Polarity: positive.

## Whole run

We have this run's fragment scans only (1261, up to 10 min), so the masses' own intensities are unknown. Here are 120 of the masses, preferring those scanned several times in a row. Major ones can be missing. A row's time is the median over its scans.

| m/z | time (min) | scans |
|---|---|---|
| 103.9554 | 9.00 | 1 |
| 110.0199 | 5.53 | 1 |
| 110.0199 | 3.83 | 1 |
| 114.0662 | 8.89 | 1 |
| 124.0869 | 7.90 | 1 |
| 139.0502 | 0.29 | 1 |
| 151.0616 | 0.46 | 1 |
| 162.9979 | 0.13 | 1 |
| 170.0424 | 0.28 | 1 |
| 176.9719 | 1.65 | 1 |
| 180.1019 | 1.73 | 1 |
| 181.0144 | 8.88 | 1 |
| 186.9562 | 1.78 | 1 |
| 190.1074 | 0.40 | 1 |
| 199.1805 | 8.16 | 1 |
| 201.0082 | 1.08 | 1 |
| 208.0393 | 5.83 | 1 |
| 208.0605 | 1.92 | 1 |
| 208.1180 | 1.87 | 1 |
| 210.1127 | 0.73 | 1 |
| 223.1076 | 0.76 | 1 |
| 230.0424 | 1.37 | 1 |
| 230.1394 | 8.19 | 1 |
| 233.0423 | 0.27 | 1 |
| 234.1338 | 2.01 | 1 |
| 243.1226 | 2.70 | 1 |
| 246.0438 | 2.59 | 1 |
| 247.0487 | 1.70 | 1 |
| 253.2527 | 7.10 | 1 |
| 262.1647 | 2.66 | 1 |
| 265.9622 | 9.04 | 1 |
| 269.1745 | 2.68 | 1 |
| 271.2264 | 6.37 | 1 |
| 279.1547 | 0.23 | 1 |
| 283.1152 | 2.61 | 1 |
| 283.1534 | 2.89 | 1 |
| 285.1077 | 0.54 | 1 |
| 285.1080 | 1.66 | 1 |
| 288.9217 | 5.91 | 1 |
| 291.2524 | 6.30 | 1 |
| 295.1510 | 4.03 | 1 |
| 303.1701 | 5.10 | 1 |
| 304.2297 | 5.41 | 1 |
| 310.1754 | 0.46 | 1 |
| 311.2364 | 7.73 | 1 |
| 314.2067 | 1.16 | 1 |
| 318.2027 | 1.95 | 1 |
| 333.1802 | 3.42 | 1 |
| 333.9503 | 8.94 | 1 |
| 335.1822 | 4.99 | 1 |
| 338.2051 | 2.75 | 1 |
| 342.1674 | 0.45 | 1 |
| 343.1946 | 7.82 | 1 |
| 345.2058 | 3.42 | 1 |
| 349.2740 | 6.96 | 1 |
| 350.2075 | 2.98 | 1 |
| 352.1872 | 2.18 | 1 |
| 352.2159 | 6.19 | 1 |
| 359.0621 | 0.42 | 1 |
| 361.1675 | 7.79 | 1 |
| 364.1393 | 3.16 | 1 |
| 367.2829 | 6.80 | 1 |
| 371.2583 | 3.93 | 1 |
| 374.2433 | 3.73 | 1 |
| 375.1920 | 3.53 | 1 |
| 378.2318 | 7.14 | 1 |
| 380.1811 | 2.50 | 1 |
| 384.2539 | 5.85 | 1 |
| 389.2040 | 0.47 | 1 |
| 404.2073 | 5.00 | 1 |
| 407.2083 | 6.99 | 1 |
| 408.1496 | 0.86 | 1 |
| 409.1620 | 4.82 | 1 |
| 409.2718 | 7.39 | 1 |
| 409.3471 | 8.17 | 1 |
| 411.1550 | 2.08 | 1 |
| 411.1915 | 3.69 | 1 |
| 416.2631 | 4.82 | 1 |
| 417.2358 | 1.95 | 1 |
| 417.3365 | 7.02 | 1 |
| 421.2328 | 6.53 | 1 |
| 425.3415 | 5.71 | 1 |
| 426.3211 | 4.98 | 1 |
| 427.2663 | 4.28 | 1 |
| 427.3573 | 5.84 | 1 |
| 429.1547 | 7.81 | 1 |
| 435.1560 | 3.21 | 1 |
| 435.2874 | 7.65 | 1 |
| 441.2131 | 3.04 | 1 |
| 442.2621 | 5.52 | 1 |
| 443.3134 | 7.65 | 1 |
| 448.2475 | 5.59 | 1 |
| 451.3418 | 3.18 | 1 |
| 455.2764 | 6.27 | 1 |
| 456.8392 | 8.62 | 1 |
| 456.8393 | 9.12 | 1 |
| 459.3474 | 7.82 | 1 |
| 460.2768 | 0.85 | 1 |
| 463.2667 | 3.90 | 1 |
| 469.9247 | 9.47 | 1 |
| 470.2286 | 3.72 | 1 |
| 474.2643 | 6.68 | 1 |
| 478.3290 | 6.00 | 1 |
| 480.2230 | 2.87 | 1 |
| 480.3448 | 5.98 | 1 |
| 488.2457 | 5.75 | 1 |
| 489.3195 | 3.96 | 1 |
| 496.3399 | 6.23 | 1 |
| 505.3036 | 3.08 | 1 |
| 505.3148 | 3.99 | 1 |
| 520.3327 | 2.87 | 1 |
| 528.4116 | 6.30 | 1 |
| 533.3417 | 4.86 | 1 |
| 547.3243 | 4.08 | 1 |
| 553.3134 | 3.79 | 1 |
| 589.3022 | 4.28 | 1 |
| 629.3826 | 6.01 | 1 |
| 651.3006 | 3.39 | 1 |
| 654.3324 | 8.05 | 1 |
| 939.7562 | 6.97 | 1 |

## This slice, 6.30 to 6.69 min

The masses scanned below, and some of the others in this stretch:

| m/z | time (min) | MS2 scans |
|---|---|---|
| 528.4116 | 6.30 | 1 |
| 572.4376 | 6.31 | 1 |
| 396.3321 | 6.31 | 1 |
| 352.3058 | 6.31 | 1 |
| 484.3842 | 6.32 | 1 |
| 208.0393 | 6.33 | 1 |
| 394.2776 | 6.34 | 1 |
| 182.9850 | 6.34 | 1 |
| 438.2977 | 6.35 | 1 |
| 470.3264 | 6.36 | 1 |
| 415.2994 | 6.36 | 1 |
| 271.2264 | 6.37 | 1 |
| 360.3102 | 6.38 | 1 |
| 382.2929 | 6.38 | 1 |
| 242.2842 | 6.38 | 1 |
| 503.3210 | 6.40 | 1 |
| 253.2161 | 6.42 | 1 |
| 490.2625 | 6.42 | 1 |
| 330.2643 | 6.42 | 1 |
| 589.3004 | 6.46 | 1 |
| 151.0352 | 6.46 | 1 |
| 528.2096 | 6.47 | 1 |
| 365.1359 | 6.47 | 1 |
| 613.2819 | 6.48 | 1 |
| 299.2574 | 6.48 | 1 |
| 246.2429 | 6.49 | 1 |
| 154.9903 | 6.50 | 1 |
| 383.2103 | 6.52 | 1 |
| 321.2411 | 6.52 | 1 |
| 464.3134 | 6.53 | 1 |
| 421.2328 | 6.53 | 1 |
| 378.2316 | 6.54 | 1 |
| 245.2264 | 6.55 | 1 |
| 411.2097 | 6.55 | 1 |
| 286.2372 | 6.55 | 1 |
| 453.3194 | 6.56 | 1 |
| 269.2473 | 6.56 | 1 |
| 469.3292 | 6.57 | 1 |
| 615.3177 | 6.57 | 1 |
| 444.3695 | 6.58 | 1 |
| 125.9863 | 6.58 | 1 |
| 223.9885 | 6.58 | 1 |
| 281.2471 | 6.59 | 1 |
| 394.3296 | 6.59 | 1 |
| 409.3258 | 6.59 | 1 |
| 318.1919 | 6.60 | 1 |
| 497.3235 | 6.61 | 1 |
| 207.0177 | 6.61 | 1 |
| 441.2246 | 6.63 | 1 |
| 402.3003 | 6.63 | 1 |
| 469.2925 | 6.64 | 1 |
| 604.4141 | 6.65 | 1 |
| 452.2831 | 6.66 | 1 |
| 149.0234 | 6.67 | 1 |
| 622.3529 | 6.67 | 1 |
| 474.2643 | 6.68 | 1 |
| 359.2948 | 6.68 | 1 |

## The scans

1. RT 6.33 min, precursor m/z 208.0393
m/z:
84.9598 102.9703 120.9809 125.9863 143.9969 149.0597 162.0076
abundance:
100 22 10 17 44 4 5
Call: Reads as calcium adduct ion (CaC7H10N3O2+). Estimated probability 0.80.

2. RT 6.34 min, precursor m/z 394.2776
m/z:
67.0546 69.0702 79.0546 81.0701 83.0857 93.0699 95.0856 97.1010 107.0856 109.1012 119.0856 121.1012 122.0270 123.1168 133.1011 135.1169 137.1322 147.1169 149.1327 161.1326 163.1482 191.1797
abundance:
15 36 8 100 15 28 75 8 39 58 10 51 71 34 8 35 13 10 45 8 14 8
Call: [M+H]+ of C23H39NO2S; best candidate, uncertain: S-geranylgeranyl-cysteine, CC(C)=CCCC(C)=CCCC(C)=CCCC(C)=CCSCC(N)C(=O)O. Estimated probability 0.59. Likely class: Prenol lipids.
Peak assignments:
191.1797 C14H23+
163.1482 C12H19+
161.1326 C12H17+
149.1327 C11H17+
147.1169 C11H15+
137.1322 C10H17+
135.1169 C10H15+
133.1011 C10H13+
123.1168 C9H15+
122.0270 C3H8NO2S+
121.1012 C9H13+
119.0856 C9H11+
109.1012 C8H13+
107.0856 C8H11+
97.1010 C7H13+
95.0856 C7H11+
93.0699 C7H9+
83.0857 C6H11+
81.0701 C6H9+
79.0546 C6H7+
69.0702 C5H9+
67.0546 C5H7+
Possible structures for C23H39NO2S [M+H]+ (probability):
S-geranylgeranyl-cysteine, CC(C)=CCCC(C)=CCCC(C)=CCCC(C)=CCSCC(N)C(=O)O, p=0.59
CC(C)=CCCC(C)=CCC(C=C(C)CCC=C(C)C)SCC(N)C(=O)O, p=0.06
CC(C)=CCCC(C)=CCCC(C)=CCCC(C)=CCNC(CS)C(=O)O, p=0.05
CC(C)=CCCC(C)=CCCC(C)=CCCC(C)=CCOC(=O)C(N)CS, p=0.03
none of these, p=0.27

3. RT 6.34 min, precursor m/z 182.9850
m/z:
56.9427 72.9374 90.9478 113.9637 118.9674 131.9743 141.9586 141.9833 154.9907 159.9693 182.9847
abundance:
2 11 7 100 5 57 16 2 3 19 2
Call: Reads as inorganic or metal-containing ion. Estimated probability 0.80.

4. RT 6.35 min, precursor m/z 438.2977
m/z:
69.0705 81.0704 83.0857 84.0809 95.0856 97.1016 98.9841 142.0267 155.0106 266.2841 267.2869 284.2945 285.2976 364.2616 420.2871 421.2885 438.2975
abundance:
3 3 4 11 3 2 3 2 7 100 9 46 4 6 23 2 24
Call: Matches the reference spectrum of LPE O-16:1: C21H44NO6P, ion [M+H]+. Class: ether lysophosphatidylethanolamine.
Peak assignments:
438.2975 C21H45NO6P+ (precursor)
420.2871 C21H43NO5P+ (loss of H2O)
364.2616 C18H39NO4P+ (loss of C3H6O2)
284.2945 C18H38NO+
266.2841 C18H36N+
155.0106 C3H8O5P+
142.0267 C2H9NO4P+
98.9841 H4O4P+
97.1016 C7H13+
95.0856 C7H11+
84.0809 C5H10N+
83.0857 C6H11+
81.0704 C6H9+

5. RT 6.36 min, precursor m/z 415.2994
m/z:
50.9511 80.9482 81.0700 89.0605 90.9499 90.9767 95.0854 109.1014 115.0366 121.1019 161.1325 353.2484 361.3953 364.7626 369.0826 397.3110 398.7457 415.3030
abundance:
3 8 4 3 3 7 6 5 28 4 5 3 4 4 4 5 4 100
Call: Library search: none. Formula: undetermined. Low-mass fragments fit 161.1325 C12H17+, 121.1019 C9H13+, 109.1014 C8H13+, 95.0854 C7H11+, 89.0605 C4H9O2+, 81.0700 C6H9+.

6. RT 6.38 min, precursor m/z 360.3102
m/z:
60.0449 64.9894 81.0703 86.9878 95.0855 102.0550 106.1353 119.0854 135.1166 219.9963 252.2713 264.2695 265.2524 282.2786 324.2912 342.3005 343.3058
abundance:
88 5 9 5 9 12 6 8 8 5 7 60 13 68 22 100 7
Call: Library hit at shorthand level: Cer 20:0;O3 | C20H41NO4 | [M+H]+. Belongs to ceramide.
Peak assignments:
342.3005 C20H40NO3+ (loss of H2O)
324.2912 C20H38NO2+ (loss of 2 H2O)
282.2786 C18H36NO+ (loss of C2H6O3)
265.2524 C18H33O+
264.2695 C18H34N+
135.1166 C10H15+
102.0550 C4H8NO2+
95.0855 C7H11+
81.0703 C6H9+
60.0449 C2H6NO+

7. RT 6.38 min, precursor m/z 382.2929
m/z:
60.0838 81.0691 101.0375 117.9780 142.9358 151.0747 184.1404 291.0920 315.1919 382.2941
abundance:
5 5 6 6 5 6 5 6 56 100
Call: Comes out with scan 6, and the two masses fit one molecule, C20H41NO4, as [M+H]+ there and [M+Na]+ here. Going by this scan only: Best ion formula, uncertain: C22H40NO4+. A better scan would help confirm this.

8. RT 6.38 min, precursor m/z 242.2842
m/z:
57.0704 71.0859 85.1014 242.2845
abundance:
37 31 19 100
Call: Ion formula C16H36N+; adduct and structure open. Estimated probability 1.00. Likely class: Organonitrogen compounds.
Peak assignments:
242.2845 C16H36N+ (precursor)
85.1014 C6H13+
71.0859 C5H11+
57.0704 C4H9+

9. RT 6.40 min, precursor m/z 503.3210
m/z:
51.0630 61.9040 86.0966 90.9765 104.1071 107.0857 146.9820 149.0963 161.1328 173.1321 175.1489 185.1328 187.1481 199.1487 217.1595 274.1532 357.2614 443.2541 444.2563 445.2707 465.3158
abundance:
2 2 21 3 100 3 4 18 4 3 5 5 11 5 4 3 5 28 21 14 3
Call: Best ion formula, uncertain: C23H49N2NaO6P+. Another ion of the same compound would help confirm this. Estimated probability 0.51.
Peak assignments:
445.2707 C21H43NaO6P+ (loss of C2H6N2)
443.2541 C21H41NaO6P+ (loss of C2H8N2)
199.1487 C15H19+
187.1481 C14H19+
185.1328 C14H17+
175.1489 C13H19+
161.1328 C12H17+
149.0963 C10H13O+
146.9820 C2H5NaO4P+
104.1071 C5H14NO+
86.0966 C5H12N+

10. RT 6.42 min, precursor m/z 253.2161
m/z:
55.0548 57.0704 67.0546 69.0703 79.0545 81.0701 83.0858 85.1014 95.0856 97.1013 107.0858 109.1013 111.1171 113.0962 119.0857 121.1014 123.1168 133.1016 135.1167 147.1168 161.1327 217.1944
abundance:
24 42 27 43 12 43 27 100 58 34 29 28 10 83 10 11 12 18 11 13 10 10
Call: [M+H-H2O]+ of C16H30O3; best candidate, uncertain: 10-keto palmitic acid, CCCCCCC(=O)CCCCCCCCC(=O)O. Estimated probability 0.58. Likely class: Fatty Acyls.
Peak assignments:
217.1944 C16H25+ (loss of 2 H2O)
135.1167 C10H15+
133.1016 C10H13+
123.1168 C9H15+
121.1014 C9H13+
119.0857 C9H11+
113.0962 C7H13O+
111.1171 C8H15+
109.1013 C8H13+
107.0858 C8H11+
97.1013 C7H13+
95.0856 C7H11+
85.1014 C6H13+
83.0858 C6H11+
81.0701 C6H9+
79.0545 C6H7+
69.0703 C5H9+
67.0546 C5H7+
57.0704 C4H9+
55.0548 C4H7+
Possible structures for C16H30O3 [M+H-H2O]+ (probability):
10-keto palmitic acid, CCCCCCC(=O)CCCCCCCCC(=O)O, p=0.58
none of these, p=0.42

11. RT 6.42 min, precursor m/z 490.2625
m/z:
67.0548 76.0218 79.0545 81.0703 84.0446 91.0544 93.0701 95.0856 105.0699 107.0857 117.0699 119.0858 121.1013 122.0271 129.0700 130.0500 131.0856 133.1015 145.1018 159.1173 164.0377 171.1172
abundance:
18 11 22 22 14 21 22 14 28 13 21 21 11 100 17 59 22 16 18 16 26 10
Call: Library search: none. Formula candidates: C27H40NO5S+, score 0.79. Under C27H40NO5S+: peaks explained: 171.1172 C13H15+, 164.0377 C5H10NO3S+, 159.1173 C12H15+, 145.1018 C11H13+, 133.1015 C10H13+, 131.0856 C10H11+, 130.0500 C5H8NO3+, 129.0700 C10H9+, 122.0271 C3H8NO2S+, 121.1013 C9H13+, 119.0858 C9H11+, 117.0699 C9H9+, 107.0857 C8H11+, 105.0699 C8H9+, 95.0856 C7H11+, 93.0701 C7H9+, 91.0544 C7H7+, 84.0446 C4H6NO+, 81.0703 C6H9+, 79.0545 C6H7+, 76.0218 C2H6NS+, 67.0548 C5H7+.

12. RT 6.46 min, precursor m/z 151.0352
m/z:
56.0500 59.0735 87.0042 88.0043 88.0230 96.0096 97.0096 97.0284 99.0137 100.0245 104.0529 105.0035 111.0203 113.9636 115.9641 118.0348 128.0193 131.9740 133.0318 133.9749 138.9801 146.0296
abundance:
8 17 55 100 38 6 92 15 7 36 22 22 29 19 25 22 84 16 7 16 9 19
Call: Reads as magnesium adduct ion (MgC5H7N2O2+). Estimated probability 0.64.

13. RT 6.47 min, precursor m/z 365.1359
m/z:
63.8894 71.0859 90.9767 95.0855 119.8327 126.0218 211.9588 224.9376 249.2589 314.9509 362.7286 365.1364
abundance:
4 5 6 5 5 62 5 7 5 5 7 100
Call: Best ion formula, uncertain: C20H22NaO5+. A better scan would help confirm this.

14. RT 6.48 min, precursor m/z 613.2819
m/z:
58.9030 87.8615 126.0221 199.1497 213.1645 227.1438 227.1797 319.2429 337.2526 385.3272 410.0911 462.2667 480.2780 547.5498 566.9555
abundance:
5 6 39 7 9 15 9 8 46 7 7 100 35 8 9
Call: Tentatively 3-Sulfocholyltaurine, CC(CCC(=O)NCCS(=O)(=O)O)C1CCC2C3C(O)CC4CC(OS(=O)(=O)O)CCC4(C)C3CC(O)C12C or a related isomer (C26H45NO10S2, [M+NH4]+). Estimated probability 0.52. Likely class: Steroids and steroid derivatives.
Peak assignments:
227.1797 C17H23+
227.1438 C16H19O+
213.1645 C16H21+
126.0221 C2H8NO3S+
Possible structures for C26H45NO10S2 [M+NH4]+ (probability):
3-Sulfocholyltaurine, CC(CCC(=O)NCCS(=O)(=O)O)C1CCC2C3C(O)CC4CC(OS(=O)(=O)O)CCC4(C)C3CC(O)C12C, p=0.28
CC(CCC(=O)NCCS(=O)(=O)O)C1CCC2C3C(OS(=O)(=O)O)CC4CC(O)CCC4(C)C3CC(O)C12C, p=0.14
CC(CCC(=O)NCCS(=O)(=O)O)C1CCC2C3C(O)CC4CC(O)CCC4(C)C3CC(OS(=O)(=O)O)C12C (in silico), p=0.03
none of these, p=0.55

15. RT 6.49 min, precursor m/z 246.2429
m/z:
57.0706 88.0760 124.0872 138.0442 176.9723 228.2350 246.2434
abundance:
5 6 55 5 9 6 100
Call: Best ion formula, uncertain: C14H32NO2+.

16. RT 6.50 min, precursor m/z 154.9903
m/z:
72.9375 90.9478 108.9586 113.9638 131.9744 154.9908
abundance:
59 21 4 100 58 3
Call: Reads as inorganic or metal-containing ion. Estimated probability 0.80.

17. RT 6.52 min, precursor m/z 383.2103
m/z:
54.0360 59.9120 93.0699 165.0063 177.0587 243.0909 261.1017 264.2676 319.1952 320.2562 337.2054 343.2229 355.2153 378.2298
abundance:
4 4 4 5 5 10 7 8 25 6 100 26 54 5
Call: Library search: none. Formula candidates: C17H35O7S+, score 0.13; C17H37O5P2+, score 0.10. Precursor loses CO to 355.2153, CH2O2 to 337.2054, CH2O2 + H2O to 319.1952.

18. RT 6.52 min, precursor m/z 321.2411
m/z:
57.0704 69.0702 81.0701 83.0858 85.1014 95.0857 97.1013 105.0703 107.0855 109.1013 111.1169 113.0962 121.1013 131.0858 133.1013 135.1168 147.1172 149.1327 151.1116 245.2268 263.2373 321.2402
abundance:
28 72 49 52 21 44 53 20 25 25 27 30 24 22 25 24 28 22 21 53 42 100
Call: Best ion formula, uncertain: C18H34NaO3+. Estimated probability 0.50.
Peak assignments:
321.2402 C18H34NaO3+ (precursor)
263.2373 C18H31O+
245.2268 C18H29+
151.1116 C10H15O+
149.1327 C11H17+
147.1172 C11H15+
135.1168 C10H15+
133.1013 C10H13+
131.0858 C10H11+
121.1013 C9H13+
113.0962 C7H13O+
111.1169 C8H15+
109.1013 C8H13+
107.0855 C8H11+
105.0703 C8H9+
97.1013 C7H13+
95.0857 C7H11+
85.1014 C6H13+
83.0858 C6H11+
81.0701 C6H9+
69.0702 C5H9+
57.0704 C4H9+

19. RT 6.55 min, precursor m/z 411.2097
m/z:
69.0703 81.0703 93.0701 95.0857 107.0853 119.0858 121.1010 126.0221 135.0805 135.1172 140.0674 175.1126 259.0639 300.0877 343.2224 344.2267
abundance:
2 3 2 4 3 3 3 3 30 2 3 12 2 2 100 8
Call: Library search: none. Formula: undetermined. Low-mass fragments fit 135.0805 C9H11O+.

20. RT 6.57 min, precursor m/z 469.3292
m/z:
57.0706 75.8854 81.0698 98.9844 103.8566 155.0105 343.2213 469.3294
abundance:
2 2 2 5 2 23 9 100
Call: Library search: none. Formula: undetermined. Low-mass fragments fit 81.0698 C6H9+, 57.0706 C4H9+.

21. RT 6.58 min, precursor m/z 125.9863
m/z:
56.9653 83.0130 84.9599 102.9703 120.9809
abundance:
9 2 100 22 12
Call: Reads as calcium adduct ion (CaC3H4NO2+). Estimated probability 0.65.

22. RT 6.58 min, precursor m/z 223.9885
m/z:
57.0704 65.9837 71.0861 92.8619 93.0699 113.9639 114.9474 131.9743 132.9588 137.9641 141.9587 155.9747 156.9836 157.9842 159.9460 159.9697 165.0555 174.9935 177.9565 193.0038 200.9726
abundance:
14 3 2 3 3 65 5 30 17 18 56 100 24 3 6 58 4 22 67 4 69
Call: Reads as inorganic or metal-containing ion. Estimated probability 0.80.

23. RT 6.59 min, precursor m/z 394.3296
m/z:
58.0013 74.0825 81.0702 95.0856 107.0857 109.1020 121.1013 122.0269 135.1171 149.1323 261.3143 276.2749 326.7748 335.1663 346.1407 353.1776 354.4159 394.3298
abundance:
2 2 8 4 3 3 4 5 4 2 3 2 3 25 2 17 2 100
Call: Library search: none. Formula: undetermined. Low-mass fragments fit 149.1323 C11H17+, 135.1171 C10H15+, 121.1013 C9H13+, 109.1020 C8H13+, 107.0857 C8H11+, 95.0856 C7H11+, 81.0702 C6H9+.

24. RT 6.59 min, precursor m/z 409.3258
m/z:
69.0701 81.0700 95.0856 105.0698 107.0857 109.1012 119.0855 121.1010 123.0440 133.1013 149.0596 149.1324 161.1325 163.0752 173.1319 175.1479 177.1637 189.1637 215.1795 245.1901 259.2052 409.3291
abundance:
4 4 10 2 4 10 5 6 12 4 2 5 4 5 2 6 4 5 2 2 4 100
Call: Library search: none. Formula: undetermined. Low-mass fragments fit 173.1319 C13H17+, 161.1325 C12H17+, 149.1324 C11H17+, 133.1013 C10H13+, 121.1010 C9H13+, 119.0855 C9H11+, 109.1012 C8H13+, 107.0857 C8H11+, 105.0698 C8H9+, 95.0856 C7H11+, 81.0700 C6H9+, 69.0701 C5H9+.

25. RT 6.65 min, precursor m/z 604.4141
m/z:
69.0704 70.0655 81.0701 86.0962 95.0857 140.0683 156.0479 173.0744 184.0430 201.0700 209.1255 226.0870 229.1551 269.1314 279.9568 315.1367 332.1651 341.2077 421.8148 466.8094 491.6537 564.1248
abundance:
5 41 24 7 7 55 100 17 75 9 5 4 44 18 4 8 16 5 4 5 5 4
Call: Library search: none. Formula: undetermined. Low-mass fragments fit 95.0857 C7H11+, 86.0962 C5H12N+, 81.0701 C6H9+, 70.0655 C4H8N+. Commonly read as 70.0655 (proline immonium), though other structures fit.

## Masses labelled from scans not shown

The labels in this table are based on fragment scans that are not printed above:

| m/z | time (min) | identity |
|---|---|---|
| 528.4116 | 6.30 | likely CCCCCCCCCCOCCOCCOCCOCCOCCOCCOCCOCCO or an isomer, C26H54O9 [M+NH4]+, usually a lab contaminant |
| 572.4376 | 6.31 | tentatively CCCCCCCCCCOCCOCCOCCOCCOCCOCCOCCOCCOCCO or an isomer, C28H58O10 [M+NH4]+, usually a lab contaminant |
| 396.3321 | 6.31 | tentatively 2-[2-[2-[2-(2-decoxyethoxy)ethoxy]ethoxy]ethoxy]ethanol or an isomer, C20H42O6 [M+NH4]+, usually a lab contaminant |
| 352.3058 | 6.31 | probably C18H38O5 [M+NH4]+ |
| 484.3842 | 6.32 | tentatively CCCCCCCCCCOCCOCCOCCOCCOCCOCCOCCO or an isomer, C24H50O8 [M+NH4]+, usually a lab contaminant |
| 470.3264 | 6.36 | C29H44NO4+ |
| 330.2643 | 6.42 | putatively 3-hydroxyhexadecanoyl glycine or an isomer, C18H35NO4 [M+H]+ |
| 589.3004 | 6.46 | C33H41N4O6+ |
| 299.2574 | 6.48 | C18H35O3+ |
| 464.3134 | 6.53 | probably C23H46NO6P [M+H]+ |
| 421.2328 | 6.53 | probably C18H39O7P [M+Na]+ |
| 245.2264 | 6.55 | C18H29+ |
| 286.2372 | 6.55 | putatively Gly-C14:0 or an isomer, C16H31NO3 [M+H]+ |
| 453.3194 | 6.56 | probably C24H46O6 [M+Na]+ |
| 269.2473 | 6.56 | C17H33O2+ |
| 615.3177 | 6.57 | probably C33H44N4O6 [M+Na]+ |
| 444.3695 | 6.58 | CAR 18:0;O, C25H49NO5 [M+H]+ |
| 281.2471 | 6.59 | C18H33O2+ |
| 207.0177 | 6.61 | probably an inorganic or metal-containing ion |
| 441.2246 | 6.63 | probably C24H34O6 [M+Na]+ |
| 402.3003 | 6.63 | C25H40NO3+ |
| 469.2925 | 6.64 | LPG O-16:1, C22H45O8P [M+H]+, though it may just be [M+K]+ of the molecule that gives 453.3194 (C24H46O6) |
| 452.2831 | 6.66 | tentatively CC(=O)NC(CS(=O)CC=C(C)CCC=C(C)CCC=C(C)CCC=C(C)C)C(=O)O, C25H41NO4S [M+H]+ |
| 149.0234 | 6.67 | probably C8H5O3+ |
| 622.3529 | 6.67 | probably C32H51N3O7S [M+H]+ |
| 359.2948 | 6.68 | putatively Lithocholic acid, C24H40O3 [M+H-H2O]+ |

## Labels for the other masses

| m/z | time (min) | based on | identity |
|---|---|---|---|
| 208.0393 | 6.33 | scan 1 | probably a calcium adduct ion |
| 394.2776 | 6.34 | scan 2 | tentatively S-geranylgeranyl-cysteine, C23H39NO2S [M+H]+ |
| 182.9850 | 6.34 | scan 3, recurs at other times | probably an inorganic or metal-containing ion (perhaps background, or a peak's tail) |
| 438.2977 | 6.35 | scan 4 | putatively LPE O-16:1, C21H44NO6P [M+H]+ |
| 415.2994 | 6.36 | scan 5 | unassigned |
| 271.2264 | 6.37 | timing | probably [M+H]+ of the molecule that gives 253.2161 (tentatively 10-keto palmitic acid) |
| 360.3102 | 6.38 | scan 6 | putatively Cer 20:0;O3, C20H41NO4 [M+H]+ |
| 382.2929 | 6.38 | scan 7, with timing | tentatively C22H40NO4+, though it may just be [M+Na]+ of the molecule that gives 360.3102 (putatively Cer 20:0;O3) |
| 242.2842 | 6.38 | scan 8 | C16H36N+ |
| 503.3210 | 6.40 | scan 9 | tentatively C23H49N2NaO6P+ |
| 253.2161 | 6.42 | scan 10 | tentatively 10-keto palmitic acid, C16H30O3 [M+H-H2O]+ |
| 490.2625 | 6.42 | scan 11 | unassigned |
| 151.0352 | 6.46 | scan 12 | probably a magnesium adduct ion |
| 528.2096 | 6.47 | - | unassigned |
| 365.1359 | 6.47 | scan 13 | tentatively C20H22NaO5+ |
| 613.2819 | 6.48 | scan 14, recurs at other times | tentatively 3-Sulfocholyltaurine or an isomer, C26H45NO10S2 [M+NH4]+ (perhaps background, or a peak's tail) |
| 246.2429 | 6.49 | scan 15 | tentatively C14H32NO2+ |
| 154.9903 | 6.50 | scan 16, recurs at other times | probably an inorganic or metal-containing ion (perhaps background, or a peak's tail) |
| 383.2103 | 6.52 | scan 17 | unassigned |
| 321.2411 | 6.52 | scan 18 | tentatively C18H34NaO3+ |
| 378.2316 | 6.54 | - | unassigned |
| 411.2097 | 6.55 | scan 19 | unassigned |
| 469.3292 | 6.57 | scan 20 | unassigned |
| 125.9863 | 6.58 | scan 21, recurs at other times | probably a calcium adduct ion (perhaps background, or a peak's tail) |
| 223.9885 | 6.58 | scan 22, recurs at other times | probably an inorganic or metal-containing ion (perhaps background, or a peak's tail) |
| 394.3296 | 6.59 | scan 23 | unassigned |
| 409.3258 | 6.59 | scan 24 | unassigned |
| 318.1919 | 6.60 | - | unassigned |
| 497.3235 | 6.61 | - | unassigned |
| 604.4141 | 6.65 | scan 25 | unassigned |
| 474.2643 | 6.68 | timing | probably [M+Na]+ of the molecule that gives 452.2831 (C25H41NO4S) |

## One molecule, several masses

- At 6.42 min, 2 masses probably come from one molecule, tentatively 10-keto palmitic acid (C16H30O3): 253.2161 [M+H-H2O]+ and 271.2264 [M+H]+.
- At 6.66 min, 2 masses probably come from one molecule, tentatively CC(=O)NC(CS(=O)CC=C(C)CCC=C(C)CCC=C(C)CCC=C(C)C)C(=O)O (C25H41NO4S): 452.2831 [M+H]+ and 474.2643 [M+Na]+.